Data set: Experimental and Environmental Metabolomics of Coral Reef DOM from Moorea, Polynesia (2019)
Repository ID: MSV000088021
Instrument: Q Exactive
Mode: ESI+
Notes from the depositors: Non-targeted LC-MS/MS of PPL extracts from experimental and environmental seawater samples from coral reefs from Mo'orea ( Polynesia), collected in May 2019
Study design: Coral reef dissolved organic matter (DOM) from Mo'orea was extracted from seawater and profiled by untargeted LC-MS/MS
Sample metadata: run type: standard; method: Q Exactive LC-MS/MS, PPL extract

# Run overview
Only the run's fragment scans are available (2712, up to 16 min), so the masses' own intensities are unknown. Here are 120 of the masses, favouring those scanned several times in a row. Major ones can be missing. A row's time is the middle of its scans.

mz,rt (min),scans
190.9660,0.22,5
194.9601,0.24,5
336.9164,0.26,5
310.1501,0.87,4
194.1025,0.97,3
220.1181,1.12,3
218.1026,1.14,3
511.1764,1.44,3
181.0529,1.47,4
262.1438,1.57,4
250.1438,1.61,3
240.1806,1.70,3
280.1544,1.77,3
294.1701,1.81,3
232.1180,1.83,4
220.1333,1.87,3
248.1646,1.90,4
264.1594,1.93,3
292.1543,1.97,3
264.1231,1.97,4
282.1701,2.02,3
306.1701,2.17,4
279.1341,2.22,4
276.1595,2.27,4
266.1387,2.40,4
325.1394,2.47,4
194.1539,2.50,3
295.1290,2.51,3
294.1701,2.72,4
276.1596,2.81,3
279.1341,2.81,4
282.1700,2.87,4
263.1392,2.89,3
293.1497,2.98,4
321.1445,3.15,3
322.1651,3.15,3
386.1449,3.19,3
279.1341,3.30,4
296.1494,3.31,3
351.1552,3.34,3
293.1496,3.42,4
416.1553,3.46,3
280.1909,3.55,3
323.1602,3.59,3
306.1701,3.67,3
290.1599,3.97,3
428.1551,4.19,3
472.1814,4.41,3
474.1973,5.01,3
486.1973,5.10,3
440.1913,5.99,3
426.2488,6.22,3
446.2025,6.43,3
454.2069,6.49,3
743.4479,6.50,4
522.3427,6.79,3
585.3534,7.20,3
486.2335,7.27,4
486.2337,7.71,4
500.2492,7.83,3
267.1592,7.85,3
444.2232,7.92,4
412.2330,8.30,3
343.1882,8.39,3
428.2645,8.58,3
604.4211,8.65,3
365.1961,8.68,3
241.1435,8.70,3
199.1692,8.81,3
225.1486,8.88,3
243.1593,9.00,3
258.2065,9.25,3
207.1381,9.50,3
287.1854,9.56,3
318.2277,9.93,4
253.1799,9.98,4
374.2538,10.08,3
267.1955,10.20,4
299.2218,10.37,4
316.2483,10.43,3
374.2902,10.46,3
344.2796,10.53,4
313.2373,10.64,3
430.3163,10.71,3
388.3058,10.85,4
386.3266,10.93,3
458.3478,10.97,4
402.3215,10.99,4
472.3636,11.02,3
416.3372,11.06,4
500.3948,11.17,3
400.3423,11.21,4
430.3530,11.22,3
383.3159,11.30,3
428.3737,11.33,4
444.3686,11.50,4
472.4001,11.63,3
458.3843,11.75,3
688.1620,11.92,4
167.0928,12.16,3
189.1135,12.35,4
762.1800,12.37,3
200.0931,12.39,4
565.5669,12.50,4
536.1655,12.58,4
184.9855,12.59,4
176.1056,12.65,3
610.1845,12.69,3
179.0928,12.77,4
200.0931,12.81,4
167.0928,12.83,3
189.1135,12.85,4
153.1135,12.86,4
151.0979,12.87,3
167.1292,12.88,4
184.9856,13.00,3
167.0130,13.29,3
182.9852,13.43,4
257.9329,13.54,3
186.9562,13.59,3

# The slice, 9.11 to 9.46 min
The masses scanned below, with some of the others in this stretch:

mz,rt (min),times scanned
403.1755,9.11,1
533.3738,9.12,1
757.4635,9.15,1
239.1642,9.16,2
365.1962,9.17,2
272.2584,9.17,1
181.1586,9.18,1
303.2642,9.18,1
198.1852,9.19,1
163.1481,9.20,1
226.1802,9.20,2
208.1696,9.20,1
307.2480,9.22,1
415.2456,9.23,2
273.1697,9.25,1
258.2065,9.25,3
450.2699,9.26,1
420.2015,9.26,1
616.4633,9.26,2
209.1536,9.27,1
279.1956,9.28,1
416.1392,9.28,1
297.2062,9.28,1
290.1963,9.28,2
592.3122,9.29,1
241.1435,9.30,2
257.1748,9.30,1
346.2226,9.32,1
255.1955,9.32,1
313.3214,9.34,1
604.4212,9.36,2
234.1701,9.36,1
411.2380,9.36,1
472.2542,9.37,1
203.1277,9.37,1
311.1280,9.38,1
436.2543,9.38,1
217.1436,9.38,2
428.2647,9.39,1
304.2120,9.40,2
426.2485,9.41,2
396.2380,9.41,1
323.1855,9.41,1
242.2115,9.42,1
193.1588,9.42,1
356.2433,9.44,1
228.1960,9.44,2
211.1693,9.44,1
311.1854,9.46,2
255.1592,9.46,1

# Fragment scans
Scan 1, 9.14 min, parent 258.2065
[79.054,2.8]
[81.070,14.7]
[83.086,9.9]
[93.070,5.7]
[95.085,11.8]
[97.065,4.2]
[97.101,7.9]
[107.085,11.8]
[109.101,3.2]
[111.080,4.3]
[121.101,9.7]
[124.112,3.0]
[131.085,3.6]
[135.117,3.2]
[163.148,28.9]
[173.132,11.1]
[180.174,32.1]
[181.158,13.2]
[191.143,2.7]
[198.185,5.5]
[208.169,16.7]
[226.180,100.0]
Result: The ion is C14H28NO3+. Confidence 1.00.

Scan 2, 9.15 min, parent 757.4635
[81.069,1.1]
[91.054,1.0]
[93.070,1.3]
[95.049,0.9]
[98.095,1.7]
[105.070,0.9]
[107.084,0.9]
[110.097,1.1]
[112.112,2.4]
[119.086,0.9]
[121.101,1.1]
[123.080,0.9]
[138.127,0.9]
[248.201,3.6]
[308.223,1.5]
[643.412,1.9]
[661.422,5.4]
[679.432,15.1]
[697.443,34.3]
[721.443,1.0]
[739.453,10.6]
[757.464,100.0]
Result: Neutral losses: H2O to 739.453, C2H4O2 to 697.443. Fragment formulas: 739.453 C42H63N2O9+, 697.443 C40H61N2O8+, 679.432 C40H59N2O7+. Ion C42H65N2O10+, likely [M+H]+ of C42H64N2O10; structure open. Confidence 0.72.
Chance of each structure for C42H64N2O10 [M+H]+: CNCCNCC1(O)C2OC(=O)C=C2C2C(CC3(O)C2(C)CCC2C3(O)CC3CC(C(C)C4CCCC4)CCC4C(O)CCC2(C=O)C34OC(C)=O)C1O (in silico) 0.05; CNCCNCC1(O)C2OC(=O)C=C2C2C(CC3(OC(C)=O)C2(C)CCC2C3(O)CC3CC(C(C)C4CCCC4)CCC4C(O)CCC2(C=O)C34O)C1O (in silico) 0.03; CNCCNCC1(O)C2OC(=O)C=C2C2C(CC3(O)C2(C)CCC2C3(O)CC3CC(C(C)C4CCCC4)CCC4C(OC(C)=O)CCC2(C=O)C34O)C1O (in silico) 0.03; none of these 0.89

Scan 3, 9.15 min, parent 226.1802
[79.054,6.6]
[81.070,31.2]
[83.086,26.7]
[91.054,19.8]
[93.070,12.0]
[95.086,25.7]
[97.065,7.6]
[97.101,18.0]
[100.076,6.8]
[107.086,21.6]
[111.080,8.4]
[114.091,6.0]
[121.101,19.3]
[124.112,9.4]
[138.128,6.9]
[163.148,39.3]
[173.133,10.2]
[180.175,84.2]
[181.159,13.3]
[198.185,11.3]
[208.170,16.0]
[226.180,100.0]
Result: Fragments: 180.175 C12H22N+, 163.148 C12H19+, 81.070 C6H9+. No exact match. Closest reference: Brassylic acid, O=C(O)CCCCCCCCCCCC(=O)O ([M+H-H2O]+ 227.1642), shifted by -0.9840 (+HN -O). Ion formula C13H24NO2+. Suggests O replaced by NH (such as acid to amide). The scaffold is a hypothesis.

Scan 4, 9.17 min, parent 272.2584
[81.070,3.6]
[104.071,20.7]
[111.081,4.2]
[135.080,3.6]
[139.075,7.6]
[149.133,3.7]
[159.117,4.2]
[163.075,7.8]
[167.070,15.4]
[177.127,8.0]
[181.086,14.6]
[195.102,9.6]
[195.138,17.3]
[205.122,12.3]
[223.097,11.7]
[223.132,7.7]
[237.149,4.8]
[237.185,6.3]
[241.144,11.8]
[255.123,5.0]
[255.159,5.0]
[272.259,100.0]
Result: Fragments: 149.133 C11H17+, 111.081 C7H11O+, 104.071 C4H10NO2+. Ion C16H34NO2+, likely [M+H]+ of C16H33NO2; structure open.

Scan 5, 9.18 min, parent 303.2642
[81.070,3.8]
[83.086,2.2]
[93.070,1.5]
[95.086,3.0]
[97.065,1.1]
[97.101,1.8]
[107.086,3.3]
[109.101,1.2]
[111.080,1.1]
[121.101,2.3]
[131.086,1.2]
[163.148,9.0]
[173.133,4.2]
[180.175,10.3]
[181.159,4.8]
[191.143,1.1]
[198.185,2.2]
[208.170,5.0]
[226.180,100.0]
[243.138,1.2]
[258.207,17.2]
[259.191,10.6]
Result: Neutral losses: C2H7N to 258.207. Peaks explained: 258.207 C14H28NO3+, 226.180 C13H24NO2+, 208.170 C13H22NO+, 163.148 C12H19+. Ion formula probably C16H35N2O3+. Confidence 0.60.

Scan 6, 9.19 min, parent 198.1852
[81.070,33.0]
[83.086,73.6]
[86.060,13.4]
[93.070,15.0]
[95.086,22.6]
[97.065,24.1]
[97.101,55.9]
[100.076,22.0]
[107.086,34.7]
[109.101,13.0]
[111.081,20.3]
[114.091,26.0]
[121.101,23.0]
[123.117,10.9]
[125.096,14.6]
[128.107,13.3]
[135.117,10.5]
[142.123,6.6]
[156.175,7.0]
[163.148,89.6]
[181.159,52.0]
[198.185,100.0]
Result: Fragment formulas: 181.159 C12H21O+, 163.148 C12H19+, 107.086 C8H11+, 97.101 C7H13+, 83.086 C6H11+, 81.070 C6H9+. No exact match. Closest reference: 3-hydroxylauric acid, CCCCCCCCCC(O)CC(=O)O ([M+H-H2O]+ 199.1693), shifted by -0.9840 (+HN -O). That gives C12H24NO+. Most simply O replaced by NH (such as acid to amide), position undetermined.

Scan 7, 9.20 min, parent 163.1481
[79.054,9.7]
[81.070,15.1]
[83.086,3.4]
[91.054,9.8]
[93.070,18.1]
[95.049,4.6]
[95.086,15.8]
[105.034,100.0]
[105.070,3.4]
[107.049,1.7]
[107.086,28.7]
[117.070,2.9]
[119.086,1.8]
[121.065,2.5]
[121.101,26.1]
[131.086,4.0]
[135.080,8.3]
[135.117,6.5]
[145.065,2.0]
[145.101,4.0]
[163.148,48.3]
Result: Neutral losses: C3H6 to 121.101, C4H8 to 107.086, C5H8 to 95.086. Assigned product ions: 121.101 C9H13+, 107.086 C8H11+. Ion formula probably C12H19+. May be an in-source fragment. Confidence 0.81.

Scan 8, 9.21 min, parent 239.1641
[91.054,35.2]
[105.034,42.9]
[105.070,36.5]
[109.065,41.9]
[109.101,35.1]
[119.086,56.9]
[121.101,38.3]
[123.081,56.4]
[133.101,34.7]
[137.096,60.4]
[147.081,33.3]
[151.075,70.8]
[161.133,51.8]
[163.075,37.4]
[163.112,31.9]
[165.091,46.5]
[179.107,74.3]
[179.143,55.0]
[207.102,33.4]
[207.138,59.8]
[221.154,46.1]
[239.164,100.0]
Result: Ion C14H23O3+, likely [M+H]+ of C14H22O3; structure open. Confidence 0.92.

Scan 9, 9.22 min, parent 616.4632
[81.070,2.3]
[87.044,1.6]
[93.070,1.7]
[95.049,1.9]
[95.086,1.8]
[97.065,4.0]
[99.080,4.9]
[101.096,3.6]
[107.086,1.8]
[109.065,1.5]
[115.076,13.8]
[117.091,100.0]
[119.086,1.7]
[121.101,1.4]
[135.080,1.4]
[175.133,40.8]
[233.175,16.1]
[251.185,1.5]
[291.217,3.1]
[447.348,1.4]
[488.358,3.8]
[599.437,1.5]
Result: PPG (10), CC(O)COC(C)COC(C)COC(C)COC(C)COC(C)COC(C)COC(C)COC(C)COC(C)CO or a close isomer (C30H62O11, [M+NH4]+). Confidence 0.94. Class: Organooxygen compounds.
Chance of each structure for C30H62O11 [M+NH4]+: PPG (10), CC(O)COC(C)COC(C)COC(C)COC(C)COC(C)COC(C)COC(C)COC(C)COC(C)CO 0.48; CC(O)COC(C)COC(C)COC(C)COC(C)COCC(C)OCC(C)OCC(C)OCC(C)OCC(C)O 0.10; none of these 0.42

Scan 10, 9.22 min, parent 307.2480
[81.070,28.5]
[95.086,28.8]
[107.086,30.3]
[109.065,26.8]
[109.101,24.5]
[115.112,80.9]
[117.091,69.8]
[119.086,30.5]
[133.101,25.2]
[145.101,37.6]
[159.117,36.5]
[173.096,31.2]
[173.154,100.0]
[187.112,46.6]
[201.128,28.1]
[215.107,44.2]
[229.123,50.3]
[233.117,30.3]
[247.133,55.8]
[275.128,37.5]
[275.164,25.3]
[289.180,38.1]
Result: Peaks explained: 173.154 C10H21O2+, 117.091 C6H13O2+, 115.112 C7H15O+. Ion C16H35O5+, likely [M+H]+ of C16H34O5; structure open. Confidence 0.96.
Chance of each structure for C16H34O5 [M+H]+: CCCCOCC(C)OCC(C)OCC(C)OCC(C)O 0.09; 2-[2-[2-(2-butoxypropoxy)propoxy]propoxy]propan-1-ol, CCCCOC(C)COC(C)COC(C)COC(C)CO 0.04; none of these 0.87

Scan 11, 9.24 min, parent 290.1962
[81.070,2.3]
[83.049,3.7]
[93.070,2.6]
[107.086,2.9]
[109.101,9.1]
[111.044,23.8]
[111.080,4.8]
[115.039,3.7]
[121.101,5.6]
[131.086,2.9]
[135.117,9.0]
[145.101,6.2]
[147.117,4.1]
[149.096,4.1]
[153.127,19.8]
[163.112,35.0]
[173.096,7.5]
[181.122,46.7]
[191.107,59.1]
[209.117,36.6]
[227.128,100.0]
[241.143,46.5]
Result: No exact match. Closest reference: 4-Oxododecanedioic acid, O=C(O)CCCCCCCC(=O)CCC(=O)O ([M+NH4]+ 262.1649), shifted by +28.0313 (+C2H4). So [M+NH4]+ of C14H24O5. The formula is firmer than the structure.

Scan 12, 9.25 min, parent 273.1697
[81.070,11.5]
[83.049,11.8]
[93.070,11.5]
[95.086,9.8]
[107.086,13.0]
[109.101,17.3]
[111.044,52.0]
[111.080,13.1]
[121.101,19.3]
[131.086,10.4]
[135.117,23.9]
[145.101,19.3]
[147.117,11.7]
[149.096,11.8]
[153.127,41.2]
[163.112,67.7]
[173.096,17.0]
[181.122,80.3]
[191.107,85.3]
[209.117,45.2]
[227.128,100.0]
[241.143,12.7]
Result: Appears at about the same time as scan 11, and together they fit one molecule, C14H24O5, as [M+NH4]+ there and [M+H]+ here. So this ion is probably C14H25O5+.

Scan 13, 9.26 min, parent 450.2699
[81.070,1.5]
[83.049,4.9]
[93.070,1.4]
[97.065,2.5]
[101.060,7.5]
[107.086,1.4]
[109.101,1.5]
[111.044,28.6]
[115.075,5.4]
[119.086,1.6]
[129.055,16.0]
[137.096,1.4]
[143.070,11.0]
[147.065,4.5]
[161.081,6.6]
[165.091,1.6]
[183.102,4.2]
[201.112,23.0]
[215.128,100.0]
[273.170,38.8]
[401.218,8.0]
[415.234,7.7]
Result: Assigned ions: 273.170 C14H25O5+, 215.128 C11H19O4+, 201.112 C10H17O4+, 143.070 C7H11O3+, 129.055 C6H9O3+, 111.044 C6H7O2+. Ion C21H40NO9+, likely [M+NH4]+ of C21H36O9; structure open. Confidence 0.99.

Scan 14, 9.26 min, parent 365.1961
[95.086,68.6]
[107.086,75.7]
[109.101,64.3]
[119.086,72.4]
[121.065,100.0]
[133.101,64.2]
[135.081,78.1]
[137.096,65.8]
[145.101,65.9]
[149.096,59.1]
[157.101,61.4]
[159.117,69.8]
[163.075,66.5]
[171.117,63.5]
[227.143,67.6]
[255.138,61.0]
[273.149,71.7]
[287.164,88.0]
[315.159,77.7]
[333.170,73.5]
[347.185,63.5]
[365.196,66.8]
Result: Fragment formulas: 287.164 C18H23O3+, 121.065 C8H9O+. Ion C20H29O6+, likely [M+H]+ of C20H28O6; structure open. Confidence 0.83.

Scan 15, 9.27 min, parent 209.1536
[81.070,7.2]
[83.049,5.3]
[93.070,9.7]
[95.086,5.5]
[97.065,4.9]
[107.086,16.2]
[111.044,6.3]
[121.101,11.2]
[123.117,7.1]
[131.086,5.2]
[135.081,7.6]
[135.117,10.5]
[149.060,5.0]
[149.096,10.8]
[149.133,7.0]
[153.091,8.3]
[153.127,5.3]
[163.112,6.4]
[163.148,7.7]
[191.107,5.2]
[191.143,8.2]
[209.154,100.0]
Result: Fragment formulas: 149.096 C10H13O+, 121.101 C9H13+, 107.086 C8H11+. The ion is C13H21O2+. Confidence 1.00.

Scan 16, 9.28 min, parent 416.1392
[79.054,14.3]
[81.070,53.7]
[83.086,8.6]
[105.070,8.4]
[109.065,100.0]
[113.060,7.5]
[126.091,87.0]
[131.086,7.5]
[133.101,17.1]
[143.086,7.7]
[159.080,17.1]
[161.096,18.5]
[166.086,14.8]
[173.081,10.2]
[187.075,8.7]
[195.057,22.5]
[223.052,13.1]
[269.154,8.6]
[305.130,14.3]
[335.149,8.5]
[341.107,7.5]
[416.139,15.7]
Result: Ion formula probably C20H28Cl2NO4+. Confidence 0.62.

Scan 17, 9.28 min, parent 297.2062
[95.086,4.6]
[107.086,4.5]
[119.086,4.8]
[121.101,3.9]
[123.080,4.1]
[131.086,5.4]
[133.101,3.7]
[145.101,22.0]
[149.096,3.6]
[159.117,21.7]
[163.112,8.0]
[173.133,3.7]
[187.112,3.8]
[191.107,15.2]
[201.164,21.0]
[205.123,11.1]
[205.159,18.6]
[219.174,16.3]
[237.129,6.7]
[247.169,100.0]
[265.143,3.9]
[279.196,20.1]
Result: The ion is C17H29O4+. Confidence 1.00.

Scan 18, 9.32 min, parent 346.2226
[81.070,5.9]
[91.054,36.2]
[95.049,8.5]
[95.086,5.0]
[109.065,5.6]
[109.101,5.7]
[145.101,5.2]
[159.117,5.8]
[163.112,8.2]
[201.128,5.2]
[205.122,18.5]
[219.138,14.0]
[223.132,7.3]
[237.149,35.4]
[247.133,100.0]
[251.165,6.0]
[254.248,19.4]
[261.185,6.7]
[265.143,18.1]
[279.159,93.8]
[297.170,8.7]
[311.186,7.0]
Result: Assigned ions: 279.159 C16H23O4+, 247.133 C15H19O3+, 91.054 C7H7+. Ion C17H32NO6+, likely [M+NH4]+ of C17H28O6; structure open. Confidence 0.96.

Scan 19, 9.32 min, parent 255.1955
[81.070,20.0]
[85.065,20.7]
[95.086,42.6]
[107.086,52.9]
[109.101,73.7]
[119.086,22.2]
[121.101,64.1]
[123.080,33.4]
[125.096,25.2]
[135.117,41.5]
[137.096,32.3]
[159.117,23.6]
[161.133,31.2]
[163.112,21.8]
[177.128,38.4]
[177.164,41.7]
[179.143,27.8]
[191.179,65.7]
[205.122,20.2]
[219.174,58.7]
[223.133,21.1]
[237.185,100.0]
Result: Peaks explained: 237.185 C15H25O2+, 219.174 C15H23O+, 191.179 C14H23+, 121.101 C9H13+, 109.101 C8H13+, 107.086 C8H11+. The ion is C15H27O3+. Confidence 1.00.

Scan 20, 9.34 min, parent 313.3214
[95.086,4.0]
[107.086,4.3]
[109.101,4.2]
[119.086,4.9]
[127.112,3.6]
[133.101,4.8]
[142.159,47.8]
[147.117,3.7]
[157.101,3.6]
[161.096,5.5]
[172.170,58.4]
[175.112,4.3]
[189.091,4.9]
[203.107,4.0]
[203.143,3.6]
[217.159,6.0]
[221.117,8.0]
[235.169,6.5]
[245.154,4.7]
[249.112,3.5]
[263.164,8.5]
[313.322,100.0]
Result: Ion formula probably C19H41N2O+. Confidence 0.75.

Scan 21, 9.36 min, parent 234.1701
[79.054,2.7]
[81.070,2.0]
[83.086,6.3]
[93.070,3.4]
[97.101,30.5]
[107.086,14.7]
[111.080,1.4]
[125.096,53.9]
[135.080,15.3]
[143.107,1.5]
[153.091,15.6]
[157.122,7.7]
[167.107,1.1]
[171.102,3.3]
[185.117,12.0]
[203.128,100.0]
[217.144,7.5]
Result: Neutral losses: CH5N to 203.128. Tentatively Dimethyl azelate, COC(=O)CCCCCCCC(=O)OC (C11H20O4, [M+NH4]+). Confidence 0.52. Class: Fatty Acyls.
Chance of each structure for C11H20O4 [M+NH4]+: Dimethyl azelate, COC(=O)CCCCCCCC(=O)OC 0.52; 10-Methoxy-10-oxodecanoic acid, COC(=O)CCCCCCCCC(=O)O 0.06; none of these 0.42

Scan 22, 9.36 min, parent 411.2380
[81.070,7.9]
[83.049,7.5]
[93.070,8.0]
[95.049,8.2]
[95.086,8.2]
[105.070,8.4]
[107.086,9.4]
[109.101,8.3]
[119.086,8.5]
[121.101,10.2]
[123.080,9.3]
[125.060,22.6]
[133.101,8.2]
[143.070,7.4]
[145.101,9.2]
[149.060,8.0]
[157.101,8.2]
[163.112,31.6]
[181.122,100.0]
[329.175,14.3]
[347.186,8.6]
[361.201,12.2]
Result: Ion C22H35O7+, likely [M+H]+ of C22H34O7; structure open. Confidence 0.87.

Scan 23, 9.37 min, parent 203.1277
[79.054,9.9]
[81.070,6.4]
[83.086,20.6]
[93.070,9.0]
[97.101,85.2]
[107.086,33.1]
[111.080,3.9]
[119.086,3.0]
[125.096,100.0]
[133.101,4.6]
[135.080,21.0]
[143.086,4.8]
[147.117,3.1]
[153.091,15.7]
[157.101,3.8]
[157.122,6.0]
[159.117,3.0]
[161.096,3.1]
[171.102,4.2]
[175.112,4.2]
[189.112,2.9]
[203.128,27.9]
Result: The ion is C10H19O4+. May be an in-source fragment. Confidence 1.00.

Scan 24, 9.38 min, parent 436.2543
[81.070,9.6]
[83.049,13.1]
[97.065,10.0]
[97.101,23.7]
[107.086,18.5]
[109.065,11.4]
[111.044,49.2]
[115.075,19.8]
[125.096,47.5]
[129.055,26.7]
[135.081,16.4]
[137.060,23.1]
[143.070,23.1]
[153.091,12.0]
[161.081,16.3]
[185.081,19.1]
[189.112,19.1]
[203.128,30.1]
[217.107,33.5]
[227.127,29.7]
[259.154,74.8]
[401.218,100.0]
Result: Peaks explained: 401.218 C20H33O8+, 259.154 C13H23O5+. Ion C20H38NO9+, likely [M+NH4]+ of C20H34O9; structure open. Confidence 1.00.

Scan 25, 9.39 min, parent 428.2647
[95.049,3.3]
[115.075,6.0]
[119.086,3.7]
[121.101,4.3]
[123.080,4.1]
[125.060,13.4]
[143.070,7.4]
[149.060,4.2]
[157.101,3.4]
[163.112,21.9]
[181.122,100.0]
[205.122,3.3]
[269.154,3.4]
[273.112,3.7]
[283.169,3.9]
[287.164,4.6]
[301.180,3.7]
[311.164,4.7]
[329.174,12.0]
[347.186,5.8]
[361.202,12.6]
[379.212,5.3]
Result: Appears at about the same time as scan 22, and the two masses fit one molecule, C22H34O7, as [M+H]+ there and [M+NH4]+ here. So this ion is probably C22H38NO7+.

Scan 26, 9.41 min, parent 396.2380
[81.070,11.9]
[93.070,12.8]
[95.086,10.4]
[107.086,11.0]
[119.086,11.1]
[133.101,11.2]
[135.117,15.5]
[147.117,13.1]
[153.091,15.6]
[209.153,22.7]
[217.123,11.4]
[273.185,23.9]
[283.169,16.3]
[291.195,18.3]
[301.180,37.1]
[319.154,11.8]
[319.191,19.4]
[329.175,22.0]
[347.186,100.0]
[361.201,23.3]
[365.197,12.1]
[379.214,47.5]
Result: Fragments: 347.186 C20H27O5+, 301.180 C19H25O3+, 273.185 C18H25O2+. Ion C21H34NO6+, likely [M+NH4]+ of C21H30O6; structure open. Confidence 0.96.

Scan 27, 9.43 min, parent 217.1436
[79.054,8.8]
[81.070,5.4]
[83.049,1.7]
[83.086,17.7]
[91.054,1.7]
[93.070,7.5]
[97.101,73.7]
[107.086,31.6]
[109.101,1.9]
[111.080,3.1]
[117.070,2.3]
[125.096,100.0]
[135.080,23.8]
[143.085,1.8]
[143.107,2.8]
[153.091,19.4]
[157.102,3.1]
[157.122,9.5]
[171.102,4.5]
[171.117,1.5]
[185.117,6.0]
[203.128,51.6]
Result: Appears at about the same time as scan 21, and the two masses fit one molecule, C11H20O4, as [M+NH4]+ there and [M+H]+ here. [M+H]+ of C11H20O4, probably Dimethyl azelate, COC(=O)CCCCCCCC(=O)OC. Confidence 0.71. Class: Fatty Acyls.
Chance of each structure for C11H20O4 [M+H]+: Dimethyl azelate, COC(=O)CCCCCCCC(=O)OC 0.71; 10-Methoxy-10-oxodecanoic acid, COC(=O)CCCCCCCCC(=O)O 0.04; none of these 0.25

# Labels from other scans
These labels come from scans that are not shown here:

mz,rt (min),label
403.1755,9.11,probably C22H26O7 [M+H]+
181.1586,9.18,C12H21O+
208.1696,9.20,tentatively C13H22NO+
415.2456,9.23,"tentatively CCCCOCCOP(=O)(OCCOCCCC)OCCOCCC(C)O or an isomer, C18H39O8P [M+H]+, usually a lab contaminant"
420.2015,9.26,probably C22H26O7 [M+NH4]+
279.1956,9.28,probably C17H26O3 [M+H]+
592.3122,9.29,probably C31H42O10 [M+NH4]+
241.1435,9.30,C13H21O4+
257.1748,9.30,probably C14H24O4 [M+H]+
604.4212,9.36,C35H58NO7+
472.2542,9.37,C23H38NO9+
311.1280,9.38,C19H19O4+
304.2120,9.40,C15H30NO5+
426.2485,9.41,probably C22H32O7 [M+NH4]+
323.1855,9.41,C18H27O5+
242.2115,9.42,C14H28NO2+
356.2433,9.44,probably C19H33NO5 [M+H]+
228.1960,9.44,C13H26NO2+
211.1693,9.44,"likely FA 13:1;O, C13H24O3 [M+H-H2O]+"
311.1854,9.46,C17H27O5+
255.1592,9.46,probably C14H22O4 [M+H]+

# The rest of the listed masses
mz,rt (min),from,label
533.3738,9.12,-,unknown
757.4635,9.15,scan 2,probably C42H64N2O10 [M+H]+
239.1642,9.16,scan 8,probably C14H22O3 [M+H]+
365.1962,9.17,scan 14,probably C20H28O6 [M+H]+
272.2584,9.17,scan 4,probably C16H33NO2 [M+H]+
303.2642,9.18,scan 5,tentatively C16H35N2O3+
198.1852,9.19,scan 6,C12H24NO+
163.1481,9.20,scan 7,tentatively C12H19+
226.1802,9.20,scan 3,C13H24NO2+
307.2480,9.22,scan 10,probably C16H34O5 [M+H]+
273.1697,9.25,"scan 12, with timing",probably [M+H]+ of the molecule that gives 290.1963 (C14H24O5)
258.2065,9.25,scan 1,C14H28NO3+
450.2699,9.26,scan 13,probably C21H36O9 [M+NH4]+
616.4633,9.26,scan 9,"PPG (10) or an isomer, C30H62O11 [M+NH4]+, usually a lab contaminant"
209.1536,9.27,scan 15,C13H21O2+
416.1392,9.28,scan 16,tentatively C20H28Cl2NO4+
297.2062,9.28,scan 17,C17H29O4+
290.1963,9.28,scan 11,probably C14H24O5 [M+NH4]+
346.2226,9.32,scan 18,probably C17H28O6 [M+NH4]+
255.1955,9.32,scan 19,C15H27O3+
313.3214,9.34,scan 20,tentatively C19H41N2O+
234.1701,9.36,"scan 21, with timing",probably [M+NH4]+ of the molecule that gives 217.1436 (likely Dimethyl azelate)
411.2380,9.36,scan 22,probably C22H34O7 [M+H]+
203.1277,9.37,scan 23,C10H19O4+
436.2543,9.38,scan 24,probably C20H34O9 [M+NH4]+
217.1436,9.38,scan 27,"likely Dimethyl azelate, C11H20O4 [M+H]+"
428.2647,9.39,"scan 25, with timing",probably [M+NH4]+ of the molecule that gives 411.2380 (C22H34O7)
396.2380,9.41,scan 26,probably C21H30O6 [M+NH4]+
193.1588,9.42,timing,probably [M+H-2H2O]+ of the molecule that gives 211.1693 (likely FA 13:1;O)

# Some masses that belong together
- At 9.28 min, 2 masses probably come from one molecule, C14H24O5: 290.1963 [M+NH4]+ and 273.1697 [M+H]+.
- At 9.36 min, 2 masses probably come from one molecule, C22H34O7: 411.2380 [M+H]+ and 428.2647 [M+NH4]+.
- At 9.38 min, 2 masses probably come from one molecule, likely Dimethyl azelate (C11H20O4): 217.1436 [M+H]+ and 234.1701 [M+NH4]+.
- At 9.44 min, 2 masses probably come from one molecule, likely FA 13:1;O (C13H24O3): 211.1693 [M+H-H2O]+ and 193.1588 [M+H-2H2O]+.